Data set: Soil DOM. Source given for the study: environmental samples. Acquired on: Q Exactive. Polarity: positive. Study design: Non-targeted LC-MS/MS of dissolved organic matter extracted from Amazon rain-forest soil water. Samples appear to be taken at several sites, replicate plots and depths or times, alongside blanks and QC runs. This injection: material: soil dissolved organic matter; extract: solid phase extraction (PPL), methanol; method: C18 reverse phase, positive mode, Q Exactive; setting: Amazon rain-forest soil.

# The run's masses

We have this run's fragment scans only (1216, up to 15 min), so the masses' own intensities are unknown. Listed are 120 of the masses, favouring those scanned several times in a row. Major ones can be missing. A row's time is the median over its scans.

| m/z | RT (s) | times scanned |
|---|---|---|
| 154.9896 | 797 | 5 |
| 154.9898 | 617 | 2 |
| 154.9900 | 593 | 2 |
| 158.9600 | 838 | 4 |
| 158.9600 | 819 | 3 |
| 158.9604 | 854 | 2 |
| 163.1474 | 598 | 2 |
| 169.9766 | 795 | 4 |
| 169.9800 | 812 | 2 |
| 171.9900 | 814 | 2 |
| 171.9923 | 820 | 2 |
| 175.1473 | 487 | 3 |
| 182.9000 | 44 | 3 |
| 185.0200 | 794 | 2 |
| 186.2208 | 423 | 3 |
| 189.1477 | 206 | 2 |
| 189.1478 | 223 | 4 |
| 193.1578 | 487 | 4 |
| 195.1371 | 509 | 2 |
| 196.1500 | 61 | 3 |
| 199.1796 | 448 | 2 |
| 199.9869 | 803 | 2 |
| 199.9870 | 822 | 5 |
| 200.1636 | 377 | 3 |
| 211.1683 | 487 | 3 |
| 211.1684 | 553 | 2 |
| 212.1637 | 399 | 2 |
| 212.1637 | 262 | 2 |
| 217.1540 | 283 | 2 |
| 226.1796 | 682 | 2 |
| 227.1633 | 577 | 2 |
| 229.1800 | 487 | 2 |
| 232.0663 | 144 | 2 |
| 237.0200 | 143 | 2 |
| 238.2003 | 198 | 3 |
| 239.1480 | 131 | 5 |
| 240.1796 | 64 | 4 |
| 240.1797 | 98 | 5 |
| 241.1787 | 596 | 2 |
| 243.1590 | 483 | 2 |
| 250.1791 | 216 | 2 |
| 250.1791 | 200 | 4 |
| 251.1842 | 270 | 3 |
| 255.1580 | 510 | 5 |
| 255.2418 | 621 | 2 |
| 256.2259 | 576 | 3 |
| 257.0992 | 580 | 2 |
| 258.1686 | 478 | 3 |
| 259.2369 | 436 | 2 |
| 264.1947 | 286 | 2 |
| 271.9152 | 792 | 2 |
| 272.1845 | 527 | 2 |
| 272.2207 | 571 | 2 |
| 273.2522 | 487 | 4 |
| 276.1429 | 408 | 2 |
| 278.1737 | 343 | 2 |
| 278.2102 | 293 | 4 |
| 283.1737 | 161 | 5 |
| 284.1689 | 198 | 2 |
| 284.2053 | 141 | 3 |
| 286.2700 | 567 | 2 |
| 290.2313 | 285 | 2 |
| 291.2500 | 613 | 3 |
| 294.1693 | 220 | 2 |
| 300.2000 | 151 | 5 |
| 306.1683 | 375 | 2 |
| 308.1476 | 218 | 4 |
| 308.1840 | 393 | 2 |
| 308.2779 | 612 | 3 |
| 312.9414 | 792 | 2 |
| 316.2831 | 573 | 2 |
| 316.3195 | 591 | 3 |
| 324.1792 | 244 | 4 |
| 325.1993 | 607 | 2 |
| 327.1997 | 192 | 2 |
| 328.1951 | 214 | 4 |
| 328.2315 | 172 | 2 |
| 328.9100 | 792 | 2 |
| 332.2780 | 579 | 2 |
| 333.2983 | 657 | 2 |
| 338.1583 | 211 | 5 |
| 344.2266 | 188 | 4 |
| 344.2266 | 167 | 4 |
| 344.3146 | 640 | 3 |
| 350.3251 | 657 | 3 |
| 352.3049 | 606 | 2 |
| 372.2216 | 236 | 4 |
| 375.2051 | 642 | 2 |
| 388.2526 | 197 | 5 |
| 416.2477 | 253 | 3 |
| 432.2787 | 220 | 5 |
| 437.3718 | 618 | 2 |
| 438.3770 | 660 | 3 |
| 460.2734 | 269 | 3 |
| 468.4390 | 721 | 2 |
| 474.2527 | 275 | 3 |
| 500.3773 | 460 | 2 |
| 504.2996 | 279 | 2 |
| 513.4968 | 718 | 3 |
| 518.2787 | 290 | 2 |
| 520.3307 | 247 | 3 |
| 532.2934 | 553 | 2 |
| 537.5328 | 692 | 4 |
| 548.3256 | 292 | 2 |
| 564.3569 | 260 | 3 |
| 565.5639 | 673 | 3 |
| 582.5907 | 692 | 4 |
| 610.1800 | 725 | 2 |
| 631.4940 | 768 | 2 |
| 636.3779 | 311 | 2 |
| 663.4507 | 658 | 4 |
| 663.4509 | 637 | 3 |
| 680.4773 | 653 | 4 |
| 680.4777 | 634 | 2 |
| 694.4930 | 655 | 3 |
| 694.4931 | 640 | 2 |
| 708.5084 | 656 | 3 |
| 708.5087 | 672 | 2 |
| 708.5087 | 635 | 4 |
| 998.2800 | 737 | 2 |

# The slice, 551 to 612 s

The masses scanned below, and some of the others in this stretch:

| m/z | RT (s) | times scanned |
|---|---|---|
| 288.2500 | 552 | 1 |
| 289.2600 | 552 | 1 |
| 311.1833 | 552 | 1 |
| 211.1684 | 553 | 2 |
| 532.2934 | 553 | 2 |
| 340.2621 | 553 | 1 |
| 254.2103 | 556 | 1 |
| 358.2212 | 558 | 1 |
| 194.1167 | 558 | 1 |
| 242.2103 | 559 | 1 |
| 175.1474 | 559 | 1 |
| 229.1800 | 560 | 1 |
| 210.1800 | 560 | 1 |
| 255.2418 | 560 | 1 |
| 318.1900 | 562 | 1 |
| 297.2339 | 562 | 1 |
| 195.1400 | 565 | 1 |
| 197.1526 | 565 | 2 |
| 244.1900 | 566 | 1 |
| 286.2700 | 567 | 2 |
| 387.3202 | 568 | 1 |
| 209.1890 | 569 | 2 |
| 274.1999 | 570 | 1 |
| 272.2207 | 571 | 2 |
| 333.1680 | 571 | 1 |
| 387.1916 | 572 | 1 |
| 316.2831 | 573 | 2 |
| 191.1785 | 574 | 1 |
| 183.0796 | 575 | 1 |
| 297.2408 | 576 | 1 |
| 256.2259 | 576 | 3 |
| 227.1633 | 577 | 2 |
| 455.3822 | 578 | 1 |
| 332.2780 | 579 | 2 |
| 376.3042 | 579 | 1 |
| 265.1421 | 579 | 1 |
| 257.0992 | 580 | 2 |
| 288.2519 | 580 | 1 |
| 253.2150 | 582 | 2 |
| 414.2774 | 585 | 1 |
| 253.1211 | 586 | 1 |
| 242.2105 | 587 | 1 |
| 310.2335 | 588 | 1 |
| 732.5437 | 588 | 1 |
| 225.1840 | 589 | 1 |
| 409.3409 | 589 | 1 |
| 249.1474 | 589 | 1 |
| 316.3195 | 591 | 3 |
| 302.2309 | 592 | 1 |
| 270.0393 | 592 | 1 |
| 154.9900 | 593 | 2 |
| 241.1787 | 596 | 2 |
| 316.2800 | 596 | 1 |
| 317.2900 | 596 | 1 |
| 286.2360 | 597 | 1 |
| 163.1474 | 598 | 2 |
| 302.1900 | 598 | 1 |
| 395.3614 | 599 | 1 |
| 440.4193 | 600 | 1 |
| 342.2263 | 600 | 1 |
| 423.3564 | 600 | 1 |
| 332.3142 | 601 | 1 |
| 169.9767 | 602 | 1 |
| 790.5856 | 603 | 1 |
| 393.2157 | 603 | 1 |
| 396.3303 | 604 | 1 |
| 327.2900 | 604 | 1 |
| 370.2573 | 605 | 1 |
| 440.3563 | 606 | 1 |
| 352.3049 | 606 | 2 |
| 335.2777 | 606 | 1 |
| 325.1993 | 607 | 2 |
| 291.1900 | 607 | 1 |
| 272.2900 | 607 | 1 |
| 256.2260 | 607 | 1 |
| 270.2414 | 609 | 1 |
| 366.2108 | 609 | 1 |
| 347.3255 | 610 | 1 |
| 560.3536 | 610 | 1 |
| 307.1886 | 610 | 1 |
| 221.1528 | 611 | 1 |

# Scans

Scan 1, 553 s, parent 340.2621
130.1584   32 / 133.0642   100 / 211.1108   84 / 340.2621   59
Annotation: Ion C23H34NO+, likely [M+H]+ of C23H33NO; structure open. (p = 0.73).
Peak assignments:
- 130.1584 C8H20N+
- 133.0642 C9H9O+
- 211.1108 C15H15O+
- 340.2621 C23H34NO+ precursor

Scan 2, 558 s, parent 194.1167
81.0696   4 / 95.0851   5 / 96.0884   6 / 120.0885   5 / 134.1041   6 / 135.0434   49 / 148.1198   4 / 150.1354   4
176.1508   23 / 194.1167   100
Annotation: Composition C11H16NO2+; not identified further. (p = 0.96).
Peak assignments:
- 81.0696 C6H9+
- 95.0851 C7H11+ (loss of C4H5NO2)
- 135.0434 C8H7O2+ (loss of C3H9N)
- 194.1167 C11H16NO2+ precursor

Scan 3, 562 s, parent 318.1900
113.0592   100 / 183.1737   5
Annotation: Best ion formula, uncertain: C15H28NO6+. (p = 0.75).
Peak assignments:
- 113.0592 C6H9O2+
- 183.1737 C12H23O+

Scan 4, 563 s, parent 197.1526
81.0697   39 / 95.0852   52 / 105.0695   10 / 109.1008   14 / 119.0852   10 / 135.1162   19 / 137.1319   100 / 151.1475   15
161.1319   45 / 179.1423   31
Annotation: Composition C12H21O2+; not identified further. (p = 1.00).
Peak assignments:
- 81.0697 C6H9+
- 95.0852 C7H11+
- 105.0695 C8H9+
- 109.1008 C8H13+ (loss of C4H8O2)
- 119.0852 C9H11+
- 135.1162 C10H15+ (loss of C2H6O2)
- 137.1319 C10H17+ (loss of C2H4O2)
- 151.1475 C11H19+ (loss of CH2O2)
- 161.1319 C12H17+ (loss of 2 H2O)
- 179.1423 C12H19O+ (loss of H2O)

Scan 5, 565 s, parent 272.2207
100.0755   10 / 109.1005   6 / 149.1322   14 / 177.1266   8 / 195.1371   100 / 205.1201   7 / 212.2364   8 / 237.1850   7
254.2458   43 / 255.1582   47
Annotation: Composition C15H30NO3+; not identified further. (p = 0.94).
Peak assignments:
- 100.0755 C5H10NO+
- 109.1005 C8H13+
- 149.1322 C11H17+
- 177.1266 C12H17O+
- 195.1371 C12H19O2+

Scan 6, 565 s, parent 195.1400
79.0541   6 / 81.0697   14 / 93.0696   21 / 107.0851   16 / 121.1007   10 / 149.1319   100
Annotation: No confident match or formula.

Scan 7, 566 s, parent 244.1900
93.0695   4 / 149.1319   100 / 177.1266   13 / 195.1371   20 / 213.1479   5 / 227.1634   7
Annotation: Ion C13H26NO3+, likely [M+NH4]+ of C13H22O3; structure open. (p = 0.99).
Peak assignments:
- 93.0695 C7H9+
- 149.1319 C11H17+
- 177.1266 C12H17O+
- 195.1371 C12H19O2+
- 213.1479 C12H21O3+ (loss of CH5N)
- 227.1634 C13H23O3+ (loss of NH3)
Possible structures for C13H22O3 [M+NH4]+ (probability):
- methyl 2-hexyl-3-oxocyclopentane-1-carboxylate, CCCCCCC1C(=O)CCC1C(=O)OC, p=10%
- none of these, p=90%

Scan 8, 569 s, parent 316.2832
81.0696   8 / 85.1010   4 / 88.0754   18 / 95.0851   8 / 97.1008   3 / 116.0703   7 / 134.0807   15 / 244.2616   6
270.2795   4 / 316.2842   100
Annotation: Composition C18H38NO3+; not identified further. (p = 0.96).
Peak assignments:
- 81.0696 C6H9+
- 85.1010 C6H13+
- 88.0754 C4H10NO+
- 95.0851 C7H11+
- 97.1008 C7H13+
- 116.0703 C5H10NO2+
- 134.0807 C5H12NO3+
- 244.2616 C15H34NO+ (loss of C3H4O2)
- 316.2842 C18H38NO3+ precursor

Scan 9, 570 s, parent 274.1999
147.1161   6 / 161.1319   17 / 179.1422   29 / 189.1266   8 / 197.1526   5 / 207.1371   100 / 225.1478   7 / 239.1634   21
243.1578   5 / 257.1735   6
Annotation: Composition C14H28NO4+; not identified further. (p = 1.00).
Peak assignments:
- 147.1161 C11H15+
- 161.1319 C12H17+
- 179.1422 C12H19O+
- 189.1266 C13H17O+
- 197.1526 C12H21O2+ (loss of C2H7NO2)
- 207.1371 C13H19O2+
- 225.1478 C13H21O3+
- 239.1634 C14H23O3+ (loss of H2O + NH3)
- 243.1578 C13H23O4+ (loss of CH5N)
- 257.1735 C14H25O4+ (loss of NH3)

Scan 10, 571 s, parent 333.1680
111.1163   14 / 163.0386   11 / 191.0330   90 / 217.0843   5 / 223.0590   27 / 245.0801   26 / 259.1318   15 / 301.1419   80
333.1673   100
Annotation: Best ion formula, uncertain: C19H25O5+. (p = 0.81).
Peak assignments:
- 111.1163 C8H15+
- 163.0386 C9H7O3+
- 191.0330 C10H7O4+
- 217.0843 C13H13O3+
- 223.0590 C11H11O5+
- 245.0801 C14H13O4+ (loss of C5H12O)
- 259.1318 C16H19O3+ (loss of C3H6O2)
- 301.1419 C18H21O4+ (loss of CH4O)
- 333.1673 C19H25O5+ precursor

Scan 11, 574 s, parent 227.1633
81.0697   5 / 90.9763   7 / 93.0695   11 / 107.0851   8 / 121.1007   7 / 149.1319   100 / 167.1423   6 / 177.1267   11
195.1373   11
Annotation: Composition C13H23O3+; not identified further. (p = 1.00).
Peak assignments:
- 81.0697 C6H9+
- 93.0695 C7H9+
- 107.0851 C8H11+
- 121.1007 C9H13+
- 149.1319 C11H17+ (loss of C2H6O3)
- 167.1423 C11H19O+ (loss of C2H4O2)
- 177.1267 C12H17O+
- 195.1373 C12H19O2+ (loss of CH4O)

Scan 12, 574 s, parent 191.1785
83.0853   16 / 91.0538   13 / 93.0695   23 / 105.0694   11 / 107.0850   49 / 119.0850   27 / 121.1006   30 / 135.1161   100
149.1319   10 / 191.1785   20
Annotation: Composition C14H23+; not identified further. May be an in-source fragment. (p = 1.00).
Peak assignments:
- 83.0853 C6H11+
- 91.0538 C7H7+
- 93.0695 C7H9+ (loss of C7H14)
- 105.0694 C8H9+ (loss of C6H14)
- 107.0850 C8H11+ (loss of C6H12)
- 119.0850 C9H11+ (loss of C5H12)
- 121.1006 C9H13+ (loss of C5H10)
- 135.1161 C10H15+ (loss of C4H8)
- 149.1319 C11H17+ (loss of C3H6)
- 191.1785 C14H23+ precursor

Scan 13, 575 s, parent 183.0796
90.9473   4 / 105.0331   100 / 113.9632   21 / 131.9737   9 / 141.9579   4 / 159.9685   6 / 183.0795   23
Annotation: Best structure, with high confidence: Benzophenone, O=C(c1ccccc1)c1ccccc1 (C13H10O, [M+H]+). (p = 0.93).
Peak assignments:
- 105.0331 C7H5O+ benzoyl
- 183.0795 C13H11O+ precursor
Possible structures for C13H10O [M+H]+ (probability):
- Benzophenone, O=C(c1ccccc1)c1ccccc1, p=93%
- none of these, p=7%

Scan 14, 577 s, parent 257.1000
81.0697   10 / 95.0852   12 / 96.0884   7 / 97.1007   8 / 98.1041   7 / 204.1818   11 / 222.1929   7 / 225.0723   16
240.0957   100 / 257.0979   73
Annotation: Losses from the precursor: C6H8O6 to 81.0697. Low-mass fragments fit 97.1007 C7H13+, 95.0852 C7H11+, 81.0697 C6H9+.

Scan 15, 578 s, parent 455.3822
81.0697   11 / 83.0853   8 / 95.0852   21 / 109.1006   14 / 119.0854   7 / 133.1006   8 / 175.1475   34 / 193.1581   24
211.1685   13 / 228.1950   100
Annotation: Best ion formula, uncertain: C26H51N2O4+. (p = 0.61).
Peak assignments:
- 81.0697 C6H9+
- 83.0853 C6H11+
- 95.0852 C7H11+
- 109.1006 C8H13+
- 119.0854 C9H11+
- 133.1006 C10H13+
- 175.1475 C13H19+
- 193.1581 C13H21O+
- 211.1685 C13H23O2+
- 228.1950 C13H26NO2+

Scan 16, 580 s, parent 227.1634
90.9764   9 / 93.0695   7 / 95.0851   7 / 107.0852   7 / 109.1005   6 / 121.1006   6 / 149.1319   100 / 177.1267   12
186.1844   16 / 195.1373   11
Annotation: Ion C13H23O3+, likely [M+H]+ of C13H22O3; structure open. (p = 0.90).
Peak assignments:
- 93.0695 C7H9+
- 95.0851 C7H11+
- 107.0852 C8H11+
- 109.1005 C8H13+
- 121.1006 C9H13+
- 149.1319 C11H17+ (loss of C2H6O3)
- 177.1267 C12H17O+
- 195.1373 C12H19O2+ (loss of CH4O)
Possible structures for C13H22O3 [M+H]+ (probability):
- methyl 2-oxocycloundecane-1-carboxylate, COC(=O)C1CCCCCCCCCC1=O, p=17%
- Methyl dihydrojasmonate, CCCCCC1C(=O)CCC1CC(=O)OC, p=6%
- acetyl undec-10-enoate, C=CCCCCCCCCC(=O)OC(C)=O, p=3%
- none of these, p=74%

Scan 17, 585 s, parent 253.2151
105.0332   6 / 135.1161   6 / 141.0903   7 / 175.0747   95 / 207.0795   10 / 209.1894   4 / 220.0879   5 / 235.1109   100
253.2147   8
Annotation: Composition C16H29O2+; not identified further. This scan alone may not settle the call. Some main peaks are unassigned, so the spectrum may be mixed.

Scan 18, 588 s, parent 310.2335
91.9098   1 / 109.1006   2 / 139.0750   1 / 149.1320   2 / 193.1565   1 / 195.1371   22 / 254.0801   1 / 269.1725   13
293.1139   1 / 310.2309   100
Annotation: Low-mass fragments fit 109.1006 C8H13+.

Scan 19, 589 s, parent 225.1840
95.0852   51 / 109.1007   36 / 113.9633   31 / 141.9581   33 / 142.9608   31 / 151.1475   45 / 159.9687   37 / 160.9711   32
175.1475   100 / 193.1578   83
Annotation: Composition C14H25O2+; not identified further. (p = 0.99).
Peak assignments:
- 95.0852 C7H11+
- 109.1007 C8H13+
- 151.1475 C11H19+ (loss of C3H6O2)
- 175.1475 C13H19+
- 193.1578 C13H21O+ (loss of CH4O)

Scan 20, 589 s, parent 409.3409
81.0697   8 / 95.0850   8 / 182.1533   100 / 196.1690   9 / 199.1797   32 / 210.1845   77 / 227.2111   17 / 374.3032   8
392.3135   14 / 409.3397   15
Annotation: Composition C24H45N2O3+; not identified further. (p = 0.99).
Peak assignments:
- 81.0697 C6H9+
- 95.0850 C7H11+
- 182.1533 C11H20NO+
- 196.1690 C12H22NO+
- 199.1797 C11H23N2O+
- 210.1845 C13H24NO+
- 227.2111 C13H27N2O+
- 374.3032 C24H40NO2+ (loss of H2O + NH3)
- 392.3135 C24H42NO3+ (loss of NH3)
- 409.3397 C24H45N2O3+ precursor

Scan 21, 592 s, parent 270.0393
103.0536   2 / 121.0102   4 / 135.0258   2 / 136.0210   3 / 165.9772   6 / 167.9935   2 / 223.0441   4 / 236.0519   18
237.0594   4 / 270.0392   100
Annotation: Ion C15H12NS2+, likely [M+H]+ of C15H11NS2; structure open. (p = 0.89).
Peak assignments:
- 103.0536 C8H7+
- 121.0102 C7H5S+
- 135.0258 C8H7S+
- 136.0210 C7H6NS+
- 165.9772 C7H4NS2+
- 167.9935 C7H6NS2+
- 223.0441 C14H9NS+•
- 236.0519 C15H10NS+ (loss of H2S)
- 237.0594 C15H11NS+•
- 270.0392 C15H12NS2+ precursor

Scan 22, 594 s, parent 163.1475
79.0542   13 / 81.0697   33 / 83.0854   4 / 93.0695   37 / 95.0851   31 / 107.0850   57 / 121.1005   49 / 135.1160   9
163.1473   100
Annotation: Composition C12H19+; not identified further. (p = 1.00).
Peak assignments:
- 79.0542 C6H7+ (loss of C6H12)
- 81.0697 C6H9+ (loss of C6H10)
- 83.0854 C6H11+ (loss of C6H8)
- 93.0695 C7H9+ (loss of C5H10)
- 95.0851 C7H11+ (loss of C5H8)
- 107.0850 C8H11+ (loss of C4H8)
- 121.1005 C9H13+ (loss of C3H6)
- 135.1160 C10H15+ (loss of C2H4)
- 163.1473 C12H19+ precursor

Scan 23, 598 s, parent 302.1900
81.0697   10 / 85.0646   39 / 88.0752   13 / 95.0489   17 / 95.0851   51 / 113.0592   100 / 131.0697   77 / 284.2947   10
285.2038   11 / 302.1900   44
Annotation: Low-mass fragments fit 113.0592 C6H9O2+, 95.0851 C7H11+, 95.0489 C6H7O+, 88.0752 C4H10NO+, 85.0646 C5H9O+, 81.0697 C6H9+.

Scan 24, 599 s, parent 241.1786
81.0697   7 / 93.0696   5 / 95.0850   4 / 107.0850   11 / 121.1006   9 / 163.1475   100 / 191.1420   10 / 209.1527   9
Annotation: Ion C14H25O3+, likely [M+H]+ of C14H24O3; structure open. (p = 0.92).
Peak assignments:
- 81.0697 C6H9+
- 93.0696 C7H9+
- 95.0850 C7H11+
- 107.0850 C8H11+
- 121.1006 C9H13+
- 163.1475 C12H19+ (loss of C2H6O3)
- 191.1420 C13H19O+
- 209.1527 C13H21O2+ (loss of CH4O)

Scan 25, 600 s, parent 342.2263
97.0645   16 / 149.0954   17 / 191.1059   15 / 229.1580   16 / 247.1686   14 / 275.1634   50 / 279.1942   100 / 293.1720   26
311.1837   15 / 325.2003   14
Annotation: Composition C18H32NO5+; not identified further. (p = 1.00).
Peak assignments:
- 97.0645 C6H9O+
- 149.0954 C10H13O+
- 229.1580 C16H21O+
- 247.1686 C16H23O2+
- 275.1634 C17H23O3+
- 279.1942 C17H27O3+ (loss of CH5NO2)
- 311.1837 C17H27O5+ (loss of CH5N)
- 325.2003 C18H29O5+ (loss of NH3)

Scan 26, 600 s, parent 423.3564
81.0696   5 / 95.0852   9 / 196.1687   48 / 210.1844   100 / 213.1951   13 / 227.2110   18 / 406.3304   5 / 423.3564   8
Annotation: Composition C25H47N2O3+; not identified further. (p = 0.95).
Peak assignments:
- 81.0696 C6H9+
- 95.0852 C7H11+
- 196.1687 C12H22NO+
- 210.1844 C13H24NO+
- 213.1951 C12H25N2O+
- 227.2110 C13H27N2O+
- 406.3304 C25H44NO3+ (loss of NH3)
- 423.3564 C25H47N2O3+ precursor

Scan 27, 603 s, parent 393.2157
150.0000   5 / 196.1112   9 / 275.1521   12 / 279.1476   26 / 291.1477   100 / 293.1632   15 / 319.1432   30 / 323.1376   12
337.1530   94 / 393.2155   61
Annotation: Ion C24H29N2O3+, likely [M+H]+ of C24H28N2O3; structure open. (p = 0.90).
Peak assignments:
- 196.1112 C14H14N+
- 275.1521 C19H19N2+
- 279.1476 C18H19N2O+
- 291.1477 C19H19N2O+
- 293.1632 C19H21N2O+
- 319.1432 C20H19N2O2+ (loss of C4H10O)
- 323.1376 C19H19N2O3+ (loss of C5H10)
- 337.1530 C20H21N2O3+ (loss of C4H8)
- 393.2155 C24H29N2O3+ precursor

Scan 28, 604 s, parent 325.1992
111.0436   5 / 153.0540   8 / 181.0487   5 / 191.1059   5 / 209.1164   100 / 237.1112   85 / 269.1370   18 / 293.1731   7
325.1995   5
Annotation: Ion C18H29O5+, likely [M+H]+ of C18H28O5; structure open. (p = 0.84).
Peak assignments:
- 111.0436 C6H7O2+
- 153.0540 C8H9O3+
- 181.0487 C9H9O4+
- 191.1059 C12H15O2+
- 209.1164 C12H17O3+
- 237.1112 C13H17O4+ (loss of C5H12O)
- 269.1370 C14H21O5+ (loss of C4H8)
- 293.1731 C17H25O4+ (loss of CH4O)
- 325.1995 C18H29O5+ precursor

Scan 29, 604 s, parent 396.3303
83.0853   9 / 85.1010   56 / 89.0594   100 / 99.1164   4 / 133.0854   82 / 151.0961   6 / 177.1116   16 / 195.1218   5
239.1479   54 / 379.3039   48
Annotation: [M+NH4]+ of C20H42O6; a weak lead is 2-[2-[2-[2-(2-decoxyethoxy)ethoxy]ethoxy]ethoxy]ethanol, CCCCCCCCCCOCCOCCOCCOCCOCCO or something close to it. (p = 0.51). Class: Organooxygen compounds.
Peak assignments:
- 83.0853 C6H11+
- 85.1010 C6H13+
- 89.0594 C4H9O2+
- 99.1164 C7H15+
- 133.0854 C6H13O3+
- 151.0961 C6H15O4+
- 177.1116 C8H17O4+
- 195.1218 C8H19O5+
- 239.1479 C10H23O6+
- 379.3039 C20H43O6+ (loss of NH3)

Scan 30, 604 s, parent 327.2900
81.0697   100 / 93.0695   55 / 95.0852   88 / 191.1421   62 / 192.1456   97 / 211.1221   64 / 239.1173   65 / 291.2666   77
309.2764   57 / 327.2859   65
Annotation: Low-mass fragments fit 95.0852 C7H11+, 93.0695 C7H9+, 81.0697 C6H9+.

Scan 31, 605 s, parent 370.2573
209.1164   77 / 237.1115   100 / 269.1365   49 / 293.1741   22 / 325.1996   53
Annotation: Best ion formula, uncertain: C20H36NO5+. (p = 0.60).
Peak assignments:
- 209.1164 C12H17O3+
- 269.1365 C14H21O5+
- 293.1741 C17H25O4+
- 325.1996 C18H29O5+ (loss of C2H7N)

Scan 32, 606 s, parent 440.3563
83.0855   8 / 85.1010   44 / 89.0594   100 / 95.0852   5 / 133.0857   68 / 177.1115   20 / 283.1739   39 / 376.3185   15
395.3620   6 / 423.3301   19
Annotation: Ion C22H50NO7+, likely [M+NH4]+ of C22H46O7; structure open. (p = 0.96).
Peak assignments:
- 83.0855 C6H11+
- 85.1010 C6H13+
- 89.0594 C4H9O2+
- 95.0852 C7H11+
- 133.0857 C6H13O3+
- 177.1115 C8H17O4+
- 283.1739 C12H27O7+
- 423.3301 C22H47O7+ (loss of NH3)
Possible structures for C22H46O7 [M+NH4]+ (probability):
- CCCCCCCCCCOCCOCCOCCOCCOCCOCCO, p=45%
- CC(C)CCCCCCCOCCOCCOCCOCCOCCOCCO, p=6%
- none of these, p=49%

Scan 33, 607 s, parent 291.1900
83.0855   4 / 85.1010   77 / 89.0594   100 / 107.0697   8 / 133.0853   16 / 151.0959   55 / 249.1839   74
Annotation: Low-mass fragments fit 151.0959 C6H15O4+, 133.0853 C6H13O3+, 107.0697 C4H11O3+, 89.0594 C4H9O2+, 85.1010 C6H13+. Often a marker: 133.0853 (polyethylene glycol unit), 89.0594 (polyethylene glycol unit); isomers are possible.

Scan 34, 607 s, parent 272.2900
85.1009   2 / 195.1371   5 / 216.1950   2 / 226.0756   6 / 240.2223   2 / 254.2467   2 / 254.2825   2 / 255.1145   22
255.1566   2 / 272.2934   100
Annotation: Unknown.

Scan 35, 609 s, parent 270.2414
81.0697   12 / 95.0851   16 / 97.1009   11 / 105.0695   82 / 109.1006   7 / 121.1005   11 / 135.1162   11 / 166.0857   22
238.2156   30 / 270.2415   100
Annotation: Ion C16H32NO2+, likely [M+H]+ of C16H31NO2; structure open. (p = 0.72).
Peak assignments:
- 81.0697 C6H9+
- 95.0851 C7H11+
- 97.1009 C7H13+
- 105.0695 C8H9+
- 109.1006 C8H13+
- 121.1005 C9H13+
- 135.1162 C10H15+
- 238.2156 C15H28NO+ (loss of CH4O)
- 270.2415 C16H32NO2+ precursor
Possible structures for C16H31NO2 [M+H]+ (probability):
- COC(=O)CCCCCCCC=CCCCCCN (in silico), p=18%
- 16-aminohexadec-11-enoic acid, NCCCCC=CCCCCCCCCCC(=O)O, p=4%
- none of these, p=78%

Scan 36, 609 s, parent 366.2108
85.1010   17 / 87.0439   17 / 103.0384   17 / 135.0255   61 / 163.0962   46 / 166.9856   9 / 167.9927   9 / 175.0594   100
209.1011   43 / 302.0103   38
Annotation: Best ion formula, uncertain: C16H32NO8+. This scan alone may not settle the call. (p = 0.83).
Peak assignments:
- 85.1010 C6H13+
- 87.0439 C4H7O2+
- 103.0384 C4H7O3+
- 163.0962 C7H15O4+
- 175.0594 C7H11O5+
- 209.1011 C8H17O6+

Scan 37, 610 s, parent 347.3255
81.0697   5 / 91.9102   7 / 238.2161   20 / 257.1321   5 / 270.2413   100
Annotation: Low-mass fragments fit 81.0697 C6H9+. Candidate ion formulas, none certain: C19H43N2O3+ 0.31.

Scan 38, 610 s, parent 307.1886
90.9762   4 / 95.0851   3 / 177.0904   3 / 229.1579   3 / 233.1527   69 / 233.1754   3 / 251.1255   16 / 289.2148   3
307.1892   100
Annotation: Best ion formula, uncertain: C18H27O4+. (p = 0.68).
Peak assignments:
- 95.0851 C7H11+
- 177.0904 C11H13O2+
- 229.1579 C16H21O+ (loss of C2H6O3)
- 233.1527 C15H21O2+ (loss of C3H6O2)
- 307.1892 C18H27O4+ precursor
Possible structures for C18H26O4 [M+H]+ (probability):
- methyl 3-(3,5-ditert-butyl-4-hydroxyphenyl)-3-oxopropanoate, COC(=O)CC(=O)c1cc(C(C)(C)C)c(O)c(C(C)(C)C)c1, p=10%
- none of these, p=90%

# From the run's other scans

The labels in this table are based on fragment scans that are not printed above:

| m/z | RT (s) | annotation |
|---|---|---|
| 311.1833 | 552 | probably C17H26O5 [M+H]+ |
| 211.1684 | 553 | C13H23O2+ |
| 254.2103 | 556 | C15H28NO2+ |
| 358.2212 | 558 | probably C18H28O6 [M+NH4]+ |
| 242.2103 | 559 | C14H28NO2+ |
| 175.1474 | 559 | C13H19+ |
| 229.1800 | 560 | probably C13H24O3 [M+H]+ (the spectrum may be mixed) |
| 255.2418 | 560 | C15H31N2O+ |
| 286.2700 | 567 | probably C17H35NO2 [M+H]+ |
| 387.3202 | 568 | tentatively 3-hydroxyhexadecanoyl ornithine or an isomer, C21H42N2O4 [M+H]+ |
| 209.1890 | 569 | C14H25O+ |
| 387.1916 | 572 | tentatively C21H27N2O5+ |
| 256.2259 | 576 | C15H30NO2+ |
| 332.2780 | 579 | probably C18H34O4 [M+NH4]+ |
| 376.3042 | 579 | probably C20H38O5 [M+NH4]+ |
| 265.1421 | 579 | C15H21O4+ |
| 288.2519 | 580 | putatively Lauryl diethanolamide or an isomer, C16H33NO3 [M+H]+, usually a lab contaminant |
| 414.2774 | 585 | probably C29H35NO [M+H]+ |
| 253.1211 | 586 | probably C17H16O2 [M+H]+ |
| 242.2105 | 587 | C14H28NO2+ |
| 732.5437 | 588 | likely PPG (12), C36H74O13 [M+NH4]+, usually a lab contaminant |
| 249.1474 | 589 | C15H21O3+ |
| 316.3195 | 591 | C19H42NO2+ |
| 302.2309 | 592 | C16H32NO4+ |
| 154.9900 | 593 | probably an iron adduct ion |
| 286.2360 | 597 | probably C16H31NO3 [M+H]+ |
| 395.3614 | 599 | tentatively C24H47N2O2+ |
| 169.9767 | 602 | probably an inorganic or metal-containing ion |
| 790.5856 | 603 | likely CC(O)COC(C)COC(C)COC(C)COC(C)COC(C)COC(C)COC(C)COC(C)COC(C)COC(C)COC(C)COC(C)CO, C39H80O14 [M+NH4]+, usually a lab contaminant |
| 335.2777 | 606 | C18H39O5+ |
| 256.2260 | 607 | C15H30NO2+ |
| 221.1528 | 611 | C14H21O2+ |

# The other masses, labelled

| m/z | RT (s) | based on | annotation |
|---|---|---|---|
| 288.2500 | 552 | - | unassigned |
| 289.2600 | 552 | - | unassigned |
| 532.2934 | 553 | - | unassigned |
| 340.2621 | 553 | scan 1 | probably C23H33NO [M+H]+ |
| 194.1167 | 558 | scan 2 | C11H16NO2+ |
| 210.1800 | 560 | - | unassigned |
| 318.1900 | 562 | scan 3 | tentatively C15H28NO6+ |
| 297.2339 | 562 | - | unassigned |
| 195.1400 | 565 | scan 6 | unassigned |
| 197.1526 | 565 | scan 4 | C12H21O2+ |
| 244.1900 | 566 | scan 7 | probably C13H22O3 [M+NH4]+ |
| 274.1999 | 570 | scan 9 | C14H28NO4+ |
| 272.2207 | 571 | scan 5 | C15H30NO3+ |
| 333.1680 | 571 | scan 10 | tentatively C19H25O5+ |
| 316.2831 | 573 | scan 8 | C18H38NO3+ |
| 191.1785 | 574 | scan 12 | C14H23+ |
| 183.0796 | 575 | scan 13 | Benzophenone, C13H10O [M+H]+, usually a lab contaminant |
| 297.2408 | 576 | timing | probably [M+H-H2O]+ of the molecule that gives 332.2780 (C18H34O4) |
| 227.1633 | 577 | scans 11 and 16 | probably C13H22O3 [M+H]+ |
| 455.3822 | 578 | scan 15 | tentatively C26H51N2O4+ |
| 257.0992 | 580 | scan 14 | unassigned |
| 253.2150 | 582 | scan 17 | probably C16H29O2+ (the spectrum may be mixed) |
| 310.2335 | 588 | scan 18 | unassigned |
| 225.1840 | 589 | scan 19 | C14H25O2+ |
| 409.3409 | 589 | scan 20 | C24H45N2O3+ |
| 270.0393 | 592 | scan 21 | probably C15H11NS2 [M+H]+ |
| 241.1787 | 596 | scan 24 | probably C14H24O3 [M+H]+ |
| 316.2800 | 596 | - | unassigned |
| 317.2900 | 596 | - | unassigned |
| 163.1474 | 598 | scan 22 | C12H19+ |
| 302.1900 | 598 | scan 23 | unassigned |
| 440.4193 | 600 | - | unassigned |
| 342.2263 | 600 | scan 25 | C18H32NO5+ |
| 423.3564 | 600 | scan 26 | C25H47N2O3+ |
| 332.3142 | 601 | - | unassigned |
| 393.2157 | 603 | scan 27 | probably C24H28N2O3 [M+H]+ |
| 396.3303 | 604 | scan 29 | tentatively 2-[2-[2-[2-(2-decoxyethoxy)ethoxy]ethoxy]ethoxy]ethanol or an isomer, C20H42O6 [M+NH4]+, usually a lab contaminant |
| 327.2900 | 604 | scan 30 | unassigned |
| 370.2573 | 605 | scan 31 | tentatively C20H36NO5+ |
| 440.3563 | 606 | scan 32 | probably C22H46O7 [M+NH4]+ |
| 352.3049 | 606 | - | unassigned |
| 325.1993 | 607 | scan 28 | probably C18H28O5 [M+H]+ |
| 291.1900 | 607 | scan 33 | unassigned |
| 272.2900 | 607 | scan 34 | unassigned |
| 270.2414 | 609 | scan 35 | probably C16H31NO2 [M+H]+ |
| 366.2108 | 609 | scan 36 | tentatively C16H32NO8+ |
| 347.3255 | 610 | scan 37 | unassigned |
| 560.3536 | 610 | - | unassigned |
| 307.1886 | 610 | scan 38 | tentatively C18H27O4+ |

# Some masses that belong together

- At 579 s, 2 masses probably come from one molecule, C18H34O4: 332.2780 [M+NH4]+ and 297.2408 [M+H-H2O]+.